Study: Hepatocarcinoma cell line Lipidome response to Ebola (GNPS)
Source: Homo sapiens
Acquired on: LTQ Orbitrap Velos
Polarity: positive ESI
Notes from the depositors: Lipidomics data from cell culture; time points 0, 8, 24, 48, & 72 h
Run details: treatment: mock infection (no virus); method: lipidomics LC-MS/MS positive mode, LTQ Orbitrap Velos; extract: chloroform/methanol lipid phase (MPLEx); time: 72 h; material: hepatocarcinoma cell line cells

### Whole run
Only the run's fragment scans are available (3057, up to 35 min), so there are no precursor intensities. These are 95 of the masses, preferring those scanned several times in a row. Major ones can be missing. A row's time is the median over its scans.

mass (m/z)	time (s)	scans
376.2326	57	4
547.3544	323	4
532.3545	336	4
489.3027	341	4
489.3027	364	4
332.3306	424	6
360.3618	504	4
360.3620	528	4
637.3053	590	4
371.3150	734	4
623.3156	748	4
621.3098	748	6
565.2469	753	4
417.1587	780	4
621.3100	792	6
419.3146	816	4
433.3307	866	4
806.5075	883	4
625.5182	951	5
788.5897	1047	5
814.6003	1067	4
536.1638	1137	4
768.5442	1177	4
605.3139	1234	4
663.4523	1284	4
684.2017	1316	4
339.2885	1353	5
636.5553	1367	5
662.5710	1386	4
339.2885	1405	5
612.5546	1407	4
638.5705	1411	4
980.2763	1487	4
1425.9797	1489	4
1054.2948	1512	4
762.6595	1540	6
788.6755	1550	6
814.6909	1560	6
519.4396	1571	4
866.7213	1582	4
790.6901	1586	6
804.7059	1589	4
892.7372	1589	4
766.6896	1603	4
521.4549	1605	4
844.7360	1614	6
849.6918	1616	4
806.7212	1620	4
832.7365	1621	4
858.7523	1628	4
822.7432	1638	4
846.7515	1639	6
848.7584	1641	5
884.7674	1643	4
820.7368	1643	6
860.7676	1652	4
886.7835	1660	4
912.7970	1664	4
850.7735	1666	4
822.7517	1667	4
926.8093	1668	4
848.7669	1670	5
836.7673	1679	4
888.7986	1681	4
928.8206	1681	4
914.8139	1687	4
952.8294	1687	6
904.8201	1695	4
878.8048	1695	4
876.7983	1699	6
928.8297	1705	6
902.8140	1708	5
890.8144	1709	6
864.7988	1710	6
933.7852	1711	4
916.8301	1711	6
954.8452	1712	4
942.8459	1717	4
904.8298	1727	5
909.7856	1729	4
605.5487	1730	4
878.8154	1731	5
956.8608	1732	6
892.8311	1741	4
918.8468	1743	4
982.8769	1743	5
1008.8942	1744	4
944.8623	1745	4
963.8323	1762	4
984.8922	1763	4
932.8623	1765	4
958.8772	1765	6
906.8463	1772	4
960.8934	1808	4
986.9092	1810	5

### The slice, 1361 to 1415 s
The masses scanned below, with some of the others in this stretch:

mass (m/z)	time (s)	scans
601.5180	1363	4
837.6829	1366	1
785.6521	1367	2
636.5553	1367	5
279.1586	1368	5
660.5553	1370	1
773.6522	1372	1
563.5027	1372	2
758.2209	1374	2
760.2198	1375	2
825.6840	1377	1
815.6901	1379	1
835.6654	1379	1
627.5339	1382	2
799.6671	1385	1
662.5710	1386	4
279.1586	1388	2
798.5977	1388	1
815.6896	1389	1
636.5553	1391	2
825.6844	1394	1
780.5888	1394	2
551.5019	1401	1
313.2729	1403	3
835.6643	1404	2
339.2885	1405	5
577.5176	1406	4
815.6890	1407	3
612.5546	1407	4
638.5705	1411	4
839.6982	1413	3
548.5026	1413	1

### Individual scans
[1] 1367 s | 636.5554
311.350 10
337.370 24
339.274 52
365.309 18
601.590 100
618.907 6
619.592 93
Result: Ion formula C39H74NO5+; adduct and structure open. A better scan would help confirm this. Much of the strong signal is not assigned to this ion.

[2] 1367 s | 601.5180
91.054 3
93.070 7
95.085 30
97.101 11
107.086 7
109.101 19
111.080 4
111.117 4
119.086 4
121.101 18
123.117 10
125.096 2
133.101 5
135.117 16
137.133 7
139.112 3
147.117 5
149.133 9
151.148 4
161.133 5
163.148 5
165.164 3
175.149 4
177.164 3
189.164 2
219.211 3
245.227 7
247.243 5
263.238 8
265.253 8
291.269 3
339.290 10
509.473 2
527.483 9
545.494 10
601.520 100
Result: Likely formula C39H70O5 ([M+H-H2O]+, ion C39H69O4+). Estimated probability 0.85.
Fragment ions: 601.520: C39H69O4+ precursor; 545.494: C36H65O3+ (loss of C3H4O); 527.483: C36H63O2+ (loss of C3H6O2); 509.473: C36H61O+ (loss of C3H8O3); 339.290: C21H39O3+; 291.269: C20H35O+; 265.253: C18H33O+; 263.238: C18H31O+; 247.243: C18H31+; 245.227: C18H29+; 219.211: C16H27+; 189.164: C14H21+; 177.164: C13H21+; 175.149: C13H19+; 165.164: C12H21+; 163.148: C12H19+; 161.133: C12H17+; 151.148: C11H19+; 149.133: C11H17+; 147.117: C11H15+; 139.112: C9H15O+; 137.133: C10H17+; 135.117: C10H15+; 133.101: C10H13+; 125.096: C8H13O+; 123.117: C9H15+; 121.101: C9H13+; 119.086: C9H11+; 111.117: C8H15+; 111.080: C7H11O+; 109.101: C8H13+; 107.086: C8H11+; 97.101: C7H13+; 95.085: C7H11+; 93.070: C7H9+; 91.054: C7H7+

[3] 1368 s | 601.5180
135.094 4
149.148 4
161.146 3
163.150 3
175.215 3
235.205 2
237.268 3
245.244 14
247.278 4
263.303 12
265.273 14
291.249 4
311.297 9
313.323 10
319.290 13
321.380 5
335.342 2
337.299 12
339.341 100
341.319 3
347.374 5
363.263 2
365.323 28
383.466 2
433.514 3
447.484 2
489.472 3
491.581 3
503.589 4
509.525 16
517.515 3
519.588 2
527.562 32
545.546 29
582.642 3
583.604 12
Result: Best ion formula, uncertain: C39H69O4+. A better scan would help confirm this. Much of the strong signal is not assigned to this ion.

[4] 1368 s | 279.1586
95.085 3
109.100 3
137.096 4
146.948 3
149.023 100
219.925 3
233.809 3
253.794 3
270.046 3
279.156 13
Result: [M+H]+ of C16H22O4; a weak lead is Dibutyl phthalate, CCCCOC(=O)c1ccccc1C(=O)OCCCC or something close to it. Estimated probability 0.51. Likely class: Benzene and substituted derivatives.
Fragment ions: 279.156: C16H23O4+ precursor; 149.023: C8H5O3+ (loss of C8H18O); 137.096: C9H13O+ (loss of C7H10O3)

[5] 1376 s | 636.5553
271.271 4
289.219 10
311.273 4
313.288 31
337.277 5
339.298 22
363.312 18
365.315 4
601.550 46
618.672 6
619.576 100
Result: Ion formula C39H74NO5+; adduct and structure open. A better scan would help confirm this. Much of the strong signal is not assigned to this ion.

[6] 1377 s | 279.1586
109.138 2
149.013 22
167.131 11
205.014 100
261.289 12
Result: Ion formula C16H23O4+; adduct and structure open. A better scan would help confirm this. Much of the strong signal is not assigned to this ion.

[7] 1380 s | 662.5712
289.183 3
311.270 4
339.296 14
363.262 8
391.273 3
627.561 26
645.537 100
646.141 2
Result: Best ion formula, uncertain: C41H76NO5+.

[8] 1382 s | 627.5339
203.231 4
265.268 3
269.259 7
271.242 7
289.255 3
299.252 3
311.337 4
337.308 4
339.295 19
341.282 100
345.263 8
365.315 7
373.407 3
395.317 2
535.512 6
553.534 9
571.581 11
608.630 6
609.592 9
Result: Ion formula C41H71O4+; adduct and structure open. A better scan would help confirm this.

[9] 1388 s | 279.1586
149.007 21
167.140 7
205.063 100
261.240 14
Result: Ion formula C16H23O4+; adduct and structure open. A better scan would help confirm this. Much of the strong signal is not assigned to this ion.

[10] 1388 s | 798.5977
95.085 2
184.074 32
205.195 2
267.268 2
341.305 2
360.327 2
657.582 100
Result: Ion formula C45H85NO8P+; adduct and structure open. Estimated probability 0.99.
Fragment ions: 657.582: C43H77O4+ (loss of C2H8NO4P); 184.074: C5H15NO4P+

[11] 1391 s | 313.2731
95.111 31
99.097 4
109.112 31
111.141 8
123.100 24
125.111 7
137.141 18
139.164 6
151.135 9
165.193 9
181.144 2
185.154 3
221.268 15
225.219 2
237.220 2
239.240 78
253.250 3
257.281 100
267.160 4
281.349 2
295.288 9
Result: Ion formula C19H37O3+; adduct and structure open. A better scan would help confirm this. Much of the strong signal is not assigned to this ion.

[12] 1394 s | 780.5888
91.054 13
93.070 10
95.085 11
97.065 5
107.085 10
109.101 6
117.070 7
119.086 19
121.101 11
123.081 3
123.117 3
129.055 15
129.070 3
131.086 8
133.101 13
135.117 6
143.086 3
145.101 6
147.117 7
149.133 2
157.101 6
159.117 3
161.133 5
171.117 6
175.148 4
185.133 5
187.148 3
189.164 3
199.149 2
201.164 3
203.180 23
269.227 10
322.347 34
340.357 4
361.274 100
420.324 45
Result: Ion formula C45H83NO7P+; adduct and structure open. Estimated probability 1.00. Likely class: Glycerophospholipids.
Fragment ions: 361.274: C23H37O3+; 322.347: C22H44N+; 269.227: C20H29+; 203.180: C15H23+; 185.133: C14H17+; 175.148: C13H19+; 171.117: C13H15+; 161.133: C12H17+; 157.101: C12H13+; 147.117: C11H15+; 145.101: C11H13+; 135.117: C10H15+; 133.101: C10H13+; 131.086: C10H11+; 129.055: C6H9O3+; 121.101: C9H13+; 119.086: C9H11+; 117.070: C9H9+; 109.101: C8H13+; 107.085: C8H11+; 97.065: C6H9O+; 95.085: C7H11+; 93.070: C7H9+; 91.054: C7H7+

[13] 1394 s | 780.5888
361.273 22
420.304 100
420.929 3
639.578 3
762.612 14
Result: Ion formula C45H83NO7P+; adduct and structure open. Estimated probability 0.97. Likely class: Glycerophospholipids. A better scan would help confirm this.
Fragment ions: 361.273: C23H37O3+

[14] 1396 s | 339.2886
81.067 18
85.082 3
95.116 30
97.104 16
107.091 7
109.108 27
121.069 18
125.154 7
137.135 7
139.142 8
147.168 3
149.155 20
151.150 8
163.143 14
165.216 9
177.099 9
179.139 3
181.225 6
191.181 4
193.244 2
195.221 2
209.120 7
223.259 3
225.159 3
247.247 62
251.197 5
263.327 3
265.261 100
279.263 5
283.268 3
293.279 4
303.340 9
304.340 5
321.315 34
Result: Best ion formula, uncertain: C21H39O3+. Much of the strong signal is not assigned to this ion.

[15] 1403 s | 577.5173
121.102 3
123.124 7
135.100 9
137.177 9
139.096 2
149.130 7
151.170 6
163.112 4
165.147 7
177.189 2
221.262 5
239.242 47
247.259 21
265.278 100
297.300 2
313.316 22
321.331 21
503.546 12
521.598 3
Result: Ion formula C37H69O4+; adduct and structure open. A better scan would help confirm this. Much of the strong signal is not assigned to this ion.

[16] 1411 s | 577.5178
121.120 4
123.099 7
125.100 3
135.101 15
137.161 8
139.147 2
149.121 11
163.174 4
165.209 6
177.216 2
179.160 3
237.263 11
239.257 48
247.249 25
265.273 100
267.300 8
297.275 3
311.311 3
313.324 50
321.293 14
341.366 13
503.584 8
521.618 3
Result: Best ion formula, uncertain: C37H69O4+. A better scan would help confirm this. Much of the strong signal is not assigned to this ion.

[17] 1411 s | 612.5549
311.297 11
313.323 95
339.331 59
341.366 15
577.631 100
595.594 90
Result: Ion formula C37H74NO5+; adduct and structure open. A better scan would help confirm this. Much of the strong signal is not assigned to this ion.

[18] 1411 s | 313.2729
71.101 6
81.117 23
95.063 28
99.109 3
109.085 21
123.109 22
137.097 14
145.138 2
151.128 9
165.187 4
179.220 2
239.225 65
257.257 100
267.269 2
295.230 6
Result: Best ion formula, uncertain: C19H37O3+. Much of the strong signal is not assigned to this ion.

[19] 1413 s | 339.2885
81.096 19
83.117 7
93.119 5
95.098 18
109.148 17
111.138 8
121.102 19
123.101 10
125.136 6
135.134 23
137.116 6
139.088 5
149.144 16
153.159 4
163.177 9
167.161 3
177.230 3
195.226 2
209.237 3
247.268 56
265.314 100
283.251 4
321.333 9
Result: Best ion formula, uncertain: C21H39O3+. A better scan would help confirm this. Much of the strong signal is not assigned to this ion.

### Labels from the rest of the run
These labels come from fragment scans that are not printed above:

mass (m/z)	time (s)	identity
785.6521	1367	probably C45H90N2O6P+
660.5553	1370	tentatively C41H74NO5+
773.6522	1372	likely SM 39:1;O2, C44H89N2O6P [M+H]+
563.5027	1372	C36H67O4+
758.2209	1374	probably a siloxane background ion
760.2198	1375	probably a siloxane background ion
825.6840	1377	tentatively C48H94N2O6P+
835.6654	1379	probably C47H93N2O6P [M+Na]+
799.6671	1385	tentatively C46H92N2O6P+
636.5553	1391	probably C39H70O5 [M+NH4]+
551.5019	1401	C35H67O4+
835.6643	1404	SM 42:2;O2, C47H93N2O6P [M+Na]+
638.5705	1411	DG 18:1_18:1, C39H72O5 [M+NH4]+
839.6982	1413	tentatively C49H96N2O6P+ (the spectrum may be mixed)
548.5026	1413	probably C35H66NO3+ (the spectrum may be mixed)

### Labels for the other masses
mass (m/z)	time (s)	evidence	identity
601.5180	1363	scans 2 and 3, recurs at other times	probably C39H70O5 [M+H-H2O]+ (perhaps background, or a peak's tail)
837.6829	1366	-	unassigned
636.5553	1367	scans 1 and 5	probably C39H74NO5+ (the spectrum may be mixed)
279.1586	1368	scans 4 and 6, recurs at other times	tentatively Dibutyl phthalate or an isomer, C16H22O4 [M+H]+, usually a lab contaminant (perhaps background, or a peak's tail)
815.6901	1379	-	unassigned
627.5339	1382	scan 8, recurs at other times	probably C41H71O4+ (perhaps background, or a peak's tail)
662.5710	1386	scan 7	tentatively C41H76NO5+
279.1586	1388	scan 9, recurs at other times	probably C16H23O4+ (the spectrum may be mixed) (perhaps background, or a peak's tail)
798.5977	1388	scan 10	C45H85NO8P+
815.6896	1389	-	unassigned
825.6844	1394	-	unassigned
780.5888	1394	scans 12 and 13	C45H83NO7P+
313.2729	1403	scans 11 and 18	probably C19H37O3+ (the spectrum may be mixed)
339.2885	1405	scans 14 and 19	tentatively C21H39O3+ (the spectrum may be mixed)
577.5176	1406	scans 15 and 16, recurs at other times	probably C37H69O4+ (the spectrum may be mixed) (perhaps background, or a peak's tail)
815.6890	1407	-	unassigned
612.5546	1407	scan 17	probably C37H74NO5+ (the spectrum may be mixed)